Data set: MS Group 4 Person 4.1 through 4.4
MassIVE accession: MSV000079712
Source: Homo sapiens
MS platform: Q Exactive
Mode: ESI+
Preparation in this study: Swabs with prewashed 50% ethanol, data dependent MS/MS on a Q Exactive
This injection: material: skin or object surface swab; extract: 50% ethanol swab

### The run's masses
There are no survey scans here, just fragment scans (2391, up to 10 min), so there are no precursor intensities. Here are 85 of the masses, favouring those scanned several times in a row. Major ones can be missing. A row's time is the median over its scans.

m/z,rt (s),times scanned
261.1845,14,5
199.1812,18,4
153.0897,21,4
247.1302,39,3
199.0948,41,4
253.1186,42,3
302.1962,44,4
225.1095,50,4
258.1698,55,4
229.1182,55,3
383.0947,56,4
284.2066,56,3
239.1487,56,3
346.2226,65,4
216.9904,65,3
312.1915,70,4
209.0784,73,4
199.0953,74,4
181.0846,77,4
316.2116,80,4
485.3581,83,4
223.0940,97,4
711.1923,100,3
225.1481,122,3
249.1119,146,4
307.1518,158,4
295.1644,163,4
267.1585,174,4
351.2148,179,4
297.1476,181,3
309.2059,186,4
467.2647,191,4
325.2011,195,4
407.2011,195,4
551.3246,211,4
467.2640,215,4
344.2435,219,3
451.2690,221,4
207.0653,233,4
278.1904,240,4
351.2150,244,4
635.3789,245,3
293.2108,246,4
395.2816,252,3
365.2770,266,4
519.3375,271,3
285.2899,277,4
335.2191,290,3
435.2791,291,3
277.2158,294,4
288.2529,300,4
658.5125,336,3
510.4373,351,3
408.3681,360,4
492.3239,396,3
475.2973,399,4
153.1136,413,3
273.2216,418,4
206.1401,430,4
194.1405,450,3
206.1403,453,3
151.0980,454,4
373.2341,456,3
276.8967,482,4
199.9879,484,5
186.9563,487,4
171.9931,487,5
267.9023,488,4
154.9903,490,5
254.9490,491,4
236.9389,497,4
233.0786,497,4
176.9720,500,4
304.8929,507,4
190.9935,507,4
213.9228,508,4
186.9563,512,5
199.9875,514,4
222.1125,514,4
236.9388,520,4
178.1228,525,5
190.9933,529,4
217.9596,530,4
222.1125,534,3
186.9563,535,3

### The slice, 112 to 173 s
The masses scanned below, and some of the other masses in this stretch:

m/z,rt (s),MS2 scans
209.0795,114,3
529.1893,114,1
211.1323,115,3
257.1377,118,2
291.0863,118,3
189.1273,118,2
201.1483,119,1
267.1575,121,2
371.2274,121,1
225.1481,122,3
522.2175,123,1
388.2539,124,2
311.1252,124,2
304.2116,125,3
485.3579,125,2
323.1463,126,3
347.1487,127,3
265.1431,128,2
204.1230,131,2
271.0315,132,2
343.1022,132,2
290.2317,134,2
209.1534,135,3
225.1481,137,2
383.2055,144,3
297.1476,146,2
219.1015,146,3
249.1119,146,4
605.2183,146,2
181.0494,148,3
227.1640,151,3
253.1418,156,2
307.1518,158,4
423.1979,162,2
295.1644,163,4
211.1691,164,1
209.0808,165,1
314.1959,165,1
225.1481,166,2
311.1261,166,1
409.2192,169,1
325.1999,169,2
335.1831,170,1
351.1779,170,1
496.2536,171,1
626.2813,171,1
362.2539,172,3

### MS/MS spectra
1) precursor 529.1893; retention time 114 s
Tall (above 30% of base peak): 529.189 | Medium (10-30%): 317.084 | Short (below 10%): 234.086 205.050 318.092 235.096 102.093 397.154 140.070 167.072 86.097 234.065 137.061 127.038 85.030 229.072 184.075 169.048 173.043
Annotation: Likely formula C22H34O13 ([M+Na]+, ion C22H34NaO13+).
Peak formulas, by exact mass: 529.189 = precursor | 317.084 = C11H18NaO9+ | 235.096 = C13H15O4+ | 234.086 = C11H15NaO4+• | 205.050 = C11H9O4+

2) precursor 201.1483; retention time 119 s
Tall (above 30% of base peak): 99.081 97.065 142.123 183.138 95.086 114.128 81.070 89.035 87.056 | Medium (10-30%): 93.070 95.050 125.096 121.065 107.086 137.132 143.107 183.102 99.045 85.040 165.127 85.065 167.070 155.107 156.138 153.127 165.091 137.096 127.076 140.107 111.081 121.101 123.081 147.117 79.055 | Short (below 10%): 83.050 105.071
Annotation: Likely formula C11H20O3 ([M+H]+, ion C11H21O3+).
Peak formulas, by exact mass: 183.138 = C11H19O2+ | 165.127 = C11H17O+ | 155.107 = C9H15O2+ | 153.127 = C10H17O+ | 147.117 = C11H15+ | 143.107 = C8H15O2+ | 137.132 = C10H17+ | 137.096 = C9H13O+ | 127.076 = C7H11O2+ | 125.096 = C8H13O+ | 123.081 = C8H11O+ | 121.101 = C9H13+ | 121.065 = C8H9O+ | 111.081 = C7H11O+ | 107.086 = C8H11+ | 105.071 = C8H9+ | 99.081 = C6H11O+ | 97.065 = C6H9O+ | 95.086 = C7H11+ | 95.050 = C6H7O+ | 93.070 = C7H9+ | 85.065 = C5H9O+ | 83.050 = C5H7O+ | 81.070 = C6H9+ | 79.055 = C6H7+

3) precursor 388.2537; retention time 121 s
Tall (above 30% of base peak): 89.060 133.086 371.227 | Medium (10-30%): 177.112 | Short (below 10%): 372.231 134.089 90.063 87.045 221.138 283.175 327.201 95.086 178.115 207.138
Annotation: Best structure, with high confidence: Octaethylene glycol, OCCOCCOCCOCCOCCOCCOCCOCCO (C16H34O9, [M+NH4]+). Class: Organooxygen compounds.
Peak formulas, by exact mass: 371.227 = C16H35O9+ | 177.112 = C8H17O4+ (*CCOCCOCCOCCO) | 133.086 = C6H13O3+ (*CCOCCOCCO) | 89.060 = C4H9O2+ (*CCOCCO)
Candidates for C16H34O9 [M+NH4]+, with the chance of each: Octaethylene glycol, OCCOCCOCCOCCOCCOCCOCCOCCO, p=90% | other, p=10%

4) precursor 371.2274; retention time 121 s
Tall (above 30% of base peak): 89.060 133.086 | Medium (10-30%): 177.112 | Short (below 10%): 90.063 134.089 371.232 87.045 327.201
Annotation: Elutes with scan 3, and together they fit one molecule, C16H34O9, as [M+NH4]+ there and [M+H]+ here. So this ion is probably C16H35O9+.
Peak formulas, by exact mass: 371.232 = precursor | 177.112 = C8H17O4+ | 133.086 = C6H13O3+ | 89.060 = C4H9O2+ | 87.045 = C4H7O2+

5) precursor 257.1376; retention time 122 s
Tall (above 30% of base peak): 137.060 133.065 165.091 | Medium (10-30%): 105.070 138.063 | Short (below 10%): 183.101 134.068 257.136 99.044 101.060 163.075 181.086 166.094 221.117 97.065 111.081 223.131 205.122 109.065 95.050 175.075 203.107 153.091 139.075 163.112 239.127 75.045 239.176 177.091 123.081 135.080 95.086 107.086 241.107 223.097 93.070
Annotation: Likely formula C13H20O5 ([M+H]+, ion C13H21O5+).
Peak formulas, by exact mass: 257.136 = precursor | 221.117 = C13H17O3+ | 183.101 = C10H15O3+ | 181.086 = C10H13O3+ | 175.075 = C11H11O2+ | 165.091 = C10H13O2+ | 163.075 = C10H11O2+ | 137.060 = C8H9O2+ | 133.065 = C9H9O+ | 111.081 = C7H11O+ | 109.065 = C7H9O+ | 105.070 = C8H9+ | 101.060 = C5H9O2+ | 99.044 = C5H7O2+ | 97.065 = C6H9O+ | 95.050 = C6H7O+
Candidates for C13H20O5 [M+H]+, with the chance of each: 2-[4-(3-Hydroxypropyl)-2-methoxyphenoxy]-1,3-propanediol, COc1cc(CCCO)ccc1OC(CO)CO, p=18% | other, p=82%

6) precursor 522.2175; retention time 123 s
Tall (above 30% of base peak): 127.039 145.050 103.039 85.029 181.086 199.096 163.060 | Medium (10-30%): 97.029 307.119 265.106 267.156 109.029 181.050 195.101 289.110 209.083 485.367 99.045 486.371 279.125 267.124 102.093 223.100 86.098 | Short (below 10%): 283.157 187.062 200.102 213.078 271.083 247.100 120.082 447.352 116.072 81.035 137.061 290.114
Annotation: Likely formula C22H32O13 ([M+NH4]+, ion C22H36NO13+).
Peak formulas, by exact mass: 279.125 = C18H17NO2+• | 267.124 = C14H19O5+ | 223.100 = C15H13NO+• | 209.083 = C14H11NO+• | 199.096 = C10H15O4+ | 195.101 = C11H15O3+ | 181.086 = C10H13O3+ | 181.050 = C9H9O4+ | 163.060 = C6H11O5+ | 145.050 = C6H9O4+ | 127.039 = C6H7O3+ | 109.029 = C6H5O2+ | 103.039 = C4H7O3+ | 97.029 = C5H5O2+ | 85.029 = C4H5O2+

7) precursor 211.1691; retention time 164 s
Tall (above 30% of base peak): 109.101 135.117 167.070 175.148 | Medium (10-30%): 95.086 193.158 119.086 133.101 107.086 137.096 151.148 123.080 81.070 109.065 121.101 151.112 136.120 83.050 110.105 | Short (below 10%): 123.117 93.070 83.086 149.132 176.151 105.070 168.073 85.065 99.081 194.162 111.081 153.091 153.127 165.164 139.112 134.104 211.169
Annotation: Likely formula C13H22O2 ([M+H]+, ion C13H23O2+).
Peak formulas, by exact mass: 211.169 = precursor | 193.158 = C13H21O+ | 175.148 = C13H19+ | 153.127 = C10H17O+ | 153.091 = C9H13O2+ | 151.148 = C11H19+ | 151.112 = C10H15O+ | 149.132 = C11H17+ | 137.096 = C9H13O+ | 135.117 = C10H15+ | 133.101 = C10H13+ | 123.117 = C9H15+ | 123.080 = C8H11O+ | 121.101 = C9H13+ | 111.081 = C7H11O+ | 109.101 = C8H13+ | 109.065 = C7H9O+ | 107.086 = C8H11+ | 105.070 = C8H9+ | 99.081 = C6H11O+ | 95.086 = C7H11+ | 93.070 = C7H9+ | 85.065 = C5H9O+ | 83.086 = C6H11+ | 83.050 = C5H7O+ | 81.070 = C6H9+

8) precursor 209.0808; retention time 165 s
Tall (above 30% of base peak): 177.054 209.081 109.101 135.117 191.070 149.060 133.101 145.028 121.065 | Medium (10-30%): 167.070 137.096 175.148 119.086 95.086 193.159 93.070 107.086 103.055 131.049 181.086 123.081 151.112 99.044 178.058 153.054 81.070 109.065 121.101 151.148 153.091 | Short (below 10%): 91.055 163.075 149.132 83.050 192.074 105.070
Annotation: [M+H]+ of C11H12O4; best candidate, uncertain: Sinapaldehyde, COc1cc(C=CC=O)cc(OC)c1O.
Peak formulas, by exact mass: 209.081 = precursor | 191.070 = C11H11O3+ | 181.086 = C10H13O3+ | 177.054 = C10H9O3+ | 167.070 = C9H11O3+ | 163.075 = C10H11O2+ | 153.091 = C9H13O2+ | 153.054 = C8H9O3+ | 149.060 = C9H9O2+ | 145.028 = C9H5O2+ | 137.096 = C9H13O+ | 131.049 = C9H7O+ | 123.081 = C8H11O+ | 121.101 = C9H13+ | 121.065 = C8H9O+ | 119.086 = C9H11+ | 109.101 = C8H13+ | 109.065 = C7H9O+ | 107.086 = C8H11+ | 105.070 = C8H9+ | 103.055 = C8H7+ | 99.044 = C5H7O2+ | 95.086 = C7H11+ | 93.070 = C7H9+ | 91.055 = C7H7+ | 83.050 = C5H7O+ | 81.070 = C6H9+
Candidates for C11H12O4 [M+H]+, with the chance of each: Sinapaldehyde, COc1cc(C=CC=O)cc(OC)c1O, p=53% | other, p=47%

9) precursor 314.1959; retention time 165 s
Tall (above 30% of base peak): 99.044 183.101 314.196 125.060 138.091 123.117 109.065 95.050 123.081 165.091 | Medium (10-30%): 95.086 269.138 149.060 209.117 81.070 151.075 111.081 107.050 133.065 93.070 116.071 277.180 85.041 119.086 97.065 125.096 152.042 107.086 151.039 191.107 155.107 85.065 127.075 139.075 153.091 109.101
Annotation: Tentative composition C16H28NO5+.
Peak formulas, by exact mass: 314.196 = precursor | 269.138 = C14H21O5+ | 209.117 = C12H17O3+ | 183.101 = C10H15O3+ | 165.091 = C10H13O2+ | 155.107 = C9H15O2+ | 153.091 = C9H13O2+ | 151.075 = C9H11O2+ | 151.039 = C8H7O3+ | 149.060 = C9H9O2+ | 139.075 = C8H11O2+ | 138.091 = C8H12NO+ | 133.065 = C9H9O+ | 127.075 = C7H11O2+ | 125.096 = C8H13O+ | 125.060 = C7H9O2+ | 123.117 = C9H15+ | 123.081 = C8H11O+ | 119.086 = C9H11+ | 116.071 = C5H10NO2+ | 111.081 = C7H11O+ | 109.101 = C8H13+ | 109.065 = C7H9O+ | 107.086 = C8H11+ | 107.050 = C7H7O+ | 99.044 = C5H7O2+ | 97.065 = C6H9O+ | 95.086 = C7H11+ | 95.050 = C6H7O+ | 93.070 = C7H9+ | 85.065 = C5H9O+ | 81.070 = C6H9+

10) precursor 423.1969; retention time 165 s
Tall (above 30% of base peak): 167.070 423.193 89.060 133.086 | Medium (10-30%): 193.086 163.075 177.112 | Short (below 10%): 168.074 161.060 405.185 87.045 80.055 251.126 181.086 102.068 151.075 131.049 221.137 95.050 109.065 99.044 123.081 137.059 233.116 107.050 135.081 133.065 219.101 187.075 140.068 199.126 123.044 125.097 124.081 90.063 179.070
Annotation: Tentative formulas, best first: C17H31N2O10+, score 0.81. If right, neutral C17H30N2O10, [M+H]+. Under C17H31N2O10+: assigned product ions: 193.086 C11H13O3+, 181.086 C10H13O3+, 177.112 C8H17O4+, 167.070 C9H11O3+, 163.075 C10H11O2+, 161.060 C10H9O2+, 151.075 C9H11O2+, 137.059 C8H9O2+, 133.086 C6H13O3+, 131.049 C9H7O+, 123.081 C8H11O+, 109.065 C7H9O+, 107.050 C7H7O+, 99.044 C5H7O2+, 95.050 C6H7O+, 89.060 C4H9O2+, 87.045 C4H7O2+.

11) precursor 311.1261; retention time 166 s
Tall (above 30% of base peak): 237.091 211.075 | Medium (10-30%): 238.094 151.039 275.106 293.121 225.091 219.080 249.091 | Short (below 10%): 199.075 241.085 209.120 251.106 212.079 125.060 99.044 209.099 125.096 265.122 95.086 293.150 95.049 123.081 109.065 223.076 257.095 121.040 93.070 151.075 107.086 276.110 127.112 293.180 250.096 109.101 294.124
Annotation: Losses from the precursor: 2 H2O to 275.106. By mass alone: 125.096 C8H13O+, 125.060 C7H9O2+, 99.044 C5H7O2+, 95.086 C7H11+, 95.049 C6H7O+. Tentative formulas, best first: C19H19O4+, score 0.33.

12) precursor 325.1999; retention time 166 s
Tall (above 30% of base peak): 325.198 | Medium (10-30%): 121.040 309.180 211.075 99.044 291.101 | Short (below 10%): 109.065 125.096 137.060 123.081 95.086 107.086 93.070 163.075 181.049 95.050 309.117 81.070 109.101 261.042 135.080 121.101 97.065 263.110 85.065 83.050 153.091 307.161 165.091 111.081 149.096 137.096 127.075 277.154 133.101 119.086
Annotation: By mass alone: 149.096 C10H13O+, 137.096 C9H13O+, 135.080 C9H11O+, 133.101 C10H13+, 127.075 C7H11O2+, 125.096 C8H13O+, 123.081 C8H11O+, 121.101 C9H13+, 119.086 C9H11+, 111.081 C7H11O+, 109.101 C8H13+, 109.065 C7H9O+, 107.086 C8H11+, 99.044 C5H7O2+, 97.065 C6H9O+, 95.086 C7H11+, 95.050 C6H7O+, 93.070 C7H9+, 85.065 C5H9O+, 83.050 C5H7O+, 81.070 C6H9+.

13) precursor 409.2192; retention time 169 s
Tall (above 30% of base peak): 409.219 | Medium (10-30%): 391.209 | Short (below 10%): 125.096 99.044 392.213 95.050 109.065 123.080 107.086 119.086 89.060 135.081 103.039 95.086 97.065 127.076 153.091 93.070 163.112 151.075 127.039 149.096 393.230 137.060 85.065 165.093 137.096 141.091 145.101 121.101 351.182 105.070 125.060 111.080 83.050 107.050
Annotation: Likely formula C20H34O7 ([M+Na]+, ion C20H34NaO7+).
Peak formulas, by exact mass: 409.219 = precursor | 391.209 = C20H32NaO6+ | 163.112 = C11H15O+ | 153.091 = C9H13O2+ | 151.075 = C9H11O2+ | 149.096 = C10H13O+ | 145.101 = C11H13+ | 141.091 = C8H13O2+ | 137.096 = C9H13O+ | 137.060 = C8H9O2+ | 135.081 = C9H11O+ | 127.076 = C7H11O2+ | 127.039 = C6H7O3+ | 125.096 = C8H13O+ | 125.060 = C7H9O2+ | 123.080 = C8H11O+ | 121.101 = C9H13+ | 119.086 = C9H11+ | 111.080 = C7H11O+ | 109.065 = C7H9O+ | 107.086 = C8H11+ | 107.050 = C7H7O+ | 105.070 = C8H9+ | 103.039 = C4H7O3+ | 99.044 = C5H7O2+ | 97.065 = C6H9O+ | 95.086 = C7H11+ | 95.050 = C6H7O+ | 93.070 = C7H9+ | 89.060 = C4H9O2+ | 85.065 = C5H9O+ | 83.050 = C5H7O+

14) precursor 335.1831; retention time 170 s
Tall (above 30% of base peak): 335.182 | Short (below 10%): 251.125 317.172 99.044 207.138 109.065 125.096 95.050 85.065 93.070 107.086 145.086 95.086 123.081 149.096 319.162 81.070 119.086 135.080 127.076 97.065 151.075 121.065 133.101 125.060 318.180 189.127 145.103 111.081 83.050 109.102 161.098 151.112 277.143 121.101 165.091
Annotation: Tentative composition C17H28NaO5+. Another ion of the same compound would help confirm this.
Peak formulas, by exact mass: 335.182 = precursor | 318.180 = C17H27NaO4+• | 317.172 = C17H26NaO4+ | 251.125 = C12H20NaO4+ | 207.138 = C13H19O2+ | 189.127 = C13H17O+ | 165.091 = C10H13O2+ | 151.112 = C10H15O+ | 151.075 = C9H11O2+ | 149.096 = C10H13O+ | 145.086 = C7H13O3+ | 135.080 = C9H11O+ | 133.101 = C10H13+ | 127.076 = C7H11O2+ | 125.096 = C8H13O+ | 125.060 = C7H9O2+ | 123.081 = C8H11O+ | 121.101 = C9H13+ | 121.065 = C8H9O+ | 119.086 = C9H11+ | 111.081 = C7H11O+ | 109.102 = C8H13+ | 109.065 = C7H9O+ | 107.086 = C8H11+ | 99.044 = C5H7O2+ | 97.065 = C6H9O+ | 95.086 = C7H11+ | 95.050 = C6H7O+ | 93.070 = C7H9+ | 85.065 = C5H9O+ | 83.050 = C5H7O+ | 81.070 = C6H9+

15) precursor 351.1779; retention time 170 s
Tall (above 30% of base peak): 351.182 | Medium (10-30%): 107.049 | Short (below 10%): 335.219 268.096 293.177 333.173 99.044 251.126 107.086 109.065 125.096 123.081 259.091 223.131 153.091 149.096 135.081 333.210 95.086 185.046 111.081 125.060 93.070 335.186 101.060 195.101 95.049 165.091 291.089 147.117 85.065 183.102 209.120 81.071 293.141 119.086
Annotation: By mass alone: 149.096 C10H13O+, 147.117 C11H15+, 135.081 C9H11O+, 125.096 C8H13O+, 125.060 C7H9O2+, 123.081 C8H11O+, 119.086 C9H11+, 111.081 C7H11O+, 109.065 C7H9O+, 107.086 C8H11+, 107.049 C7H7O+, 101.060 C5H9O2+, 99.044 C5H7O2+, 95.086 C7H11+, 95.049 C6H7O+, 93.070 C7H9+, 85.065 C5H9O+, 81.071 C6H9+.

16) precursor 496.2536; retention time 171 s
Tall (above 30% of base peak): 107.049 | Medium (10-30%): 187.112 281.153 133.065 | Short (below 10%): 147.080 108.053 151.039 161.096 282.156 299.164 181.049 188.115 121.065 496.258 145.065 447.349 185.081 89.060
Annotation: [M+NH4]+ of C25H34O9; a weak lead is OCC1OC(OC(CCc2ccc(O)cc2)CC(O)CCc2ccc(O)cc2)C(O)C(O)C1O or something close to it.
Peak formulas, by exact mass: 496.258 = precursor | 299.164 = C19H23O3+ | 187.112 = C13H15O+ | 181.049 = C9H9O4+ | 161.096 = C11H13O+ | 151.039 = C8H7O3+ | 147.080 = C10H11O+ | 133.065 = C9H9O+ | 107.049 = C7H7O+

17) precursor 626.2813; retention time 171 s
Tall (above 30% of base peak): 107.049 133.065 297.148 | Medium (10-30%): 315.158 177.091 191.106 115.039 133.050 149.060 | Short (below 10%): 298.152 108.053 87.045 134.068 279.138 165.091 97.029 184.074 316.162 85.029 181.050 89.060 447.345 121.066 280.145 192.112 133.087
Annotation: Likely formula C30H40O13 ([M+NH4]+, ion C30H44NO13+). Class: Diarylheptanoids.
Peak formulas, by exact mass: 315.158 = C19H23O4+ | 297.148 = C19H21O3+ | 279.138 = C19H19O2+ | 191.106 = C12H15O2+ | 177.091 = C11H13O2+ | 165.091 = C10H13O2+ | 149.060 = C9H9O2+ | 133.065 = C9H9O+ | 133.050 = C5H9O4+ | 115.039 = C5H7O3+ | 107.049 = C7H7O+ | 97.029 = C5H5O2+ | 87.045 = C4H7O2+ | 85.029 = C4H5O2+
Candidates for C30H40O13 [M+NH4]+, with the chance of each: O=C(CCc1ccc(O)cc1)CC(CCc1ccc(O)cc1)OC1OC(CO)C(O)C(O)C1OC1OCC(O)(CO)C1O, p=5% | O=C(CCc1ccc(O)cc1)CC(CCc1ccc(O)cc1)OC1OC(COC2OC(CO)C(O)C2O)C(O)C(O)C1O, p=4% | O=C(CCc1ccc(O)cc1)CC(CCc1ccc(O)cc1)OC1OC(COC2OCC(O)(CO)C2O)C(O)C(O)C1O, p=4% | O=C(CCc1ccc(O)cc1)CC(CCc1ccc(O)cc1)OC1OCC(O)C(OC2OC(CO)C(O)C(O)C2O)C1O, p=3% | other, p=84%

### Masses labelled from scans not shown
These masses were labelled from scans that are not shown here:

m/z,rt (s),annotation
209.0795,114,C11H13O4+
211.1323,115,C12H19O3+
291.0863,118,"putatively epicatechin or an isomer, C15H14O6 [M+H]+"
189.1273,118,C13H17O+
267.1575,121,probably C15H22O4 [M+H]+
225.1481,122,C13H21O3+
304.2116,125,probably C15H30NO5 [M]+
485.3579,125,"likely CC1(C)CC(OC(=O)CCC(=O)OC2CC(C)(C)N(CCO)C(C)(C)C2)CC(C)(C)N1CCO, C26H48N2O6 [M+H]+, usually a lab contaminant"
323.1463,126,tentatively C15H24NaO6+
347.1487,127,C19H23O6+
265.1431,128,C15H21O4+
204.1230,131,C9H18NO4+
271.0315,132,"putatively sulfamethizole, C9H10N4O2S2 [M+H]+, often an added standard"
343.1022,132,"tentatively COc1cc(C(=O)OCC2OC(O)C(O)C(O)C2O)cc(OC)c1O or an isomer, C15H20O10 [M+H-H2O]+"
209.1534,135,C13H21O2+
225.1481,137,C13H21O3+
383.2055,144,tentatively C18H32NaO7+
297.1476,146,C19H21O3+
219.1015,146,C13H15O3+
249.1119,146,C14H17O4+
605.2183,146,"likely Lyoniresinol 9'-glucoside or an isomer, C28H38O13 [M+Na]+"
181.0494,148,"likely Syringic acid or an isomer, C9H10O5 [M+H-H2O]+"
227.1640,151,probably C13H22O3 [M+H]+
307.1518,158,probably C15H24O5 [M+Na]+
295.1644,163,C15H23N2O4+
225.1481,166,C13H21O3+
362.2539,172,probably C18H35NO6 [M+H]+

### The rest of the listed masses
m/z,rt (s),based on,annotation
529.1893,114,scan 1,probably C22H34O13 [M+Na]+
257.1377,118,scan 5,probably C13H20O5 [M+H]+
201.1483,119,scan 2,probably C11H20O3 [M+H]+
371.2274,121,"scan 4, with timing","probably [M+H]+ of the molecule that gives 388.2539 (Octaethylene glycol), usually a lab contaminant"
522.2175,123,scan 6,probably C22H32O13 [M+NH4]+
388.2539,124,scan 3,"Octaethylene glycol, C16H34O9 [M+NH4]+, usually a lab contaminant"
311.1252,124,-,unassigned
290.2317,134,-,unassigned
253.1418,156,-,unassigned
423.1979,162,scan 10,unassigned
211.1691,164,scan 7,probably C13H22O2 [M+H]+
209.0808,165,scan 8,"tentatively Sinapaldehyde, C11H12O4 [M+H]+"
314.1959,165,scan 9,tentatively C16H28NO5+
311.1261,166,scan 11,unassigned
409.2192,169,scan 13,probably C20H34O7 [M+Na]+
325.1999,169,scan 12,unassigned
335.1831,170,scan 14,tentatively C17H28NaO5+
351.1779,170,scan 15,unassigned
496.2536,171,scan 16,"tentatively OCC1OC(OC(CCc2ccc(O)cc2)CC(O)CCc2ccc(O)cc2)C(O)C(O)C1O or an isomer, C25H34O9 [M+NH4]+"
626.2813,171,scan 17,probably C30H40O13 [M+NH4]+

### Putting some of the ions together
- At 124 s, 2 masses probably come from one molecule, Octaethylene glycol (C16H34O9), usually a lab contaminant: 388.2539 [M+NH4]+ and 371.2274 [M+H]+.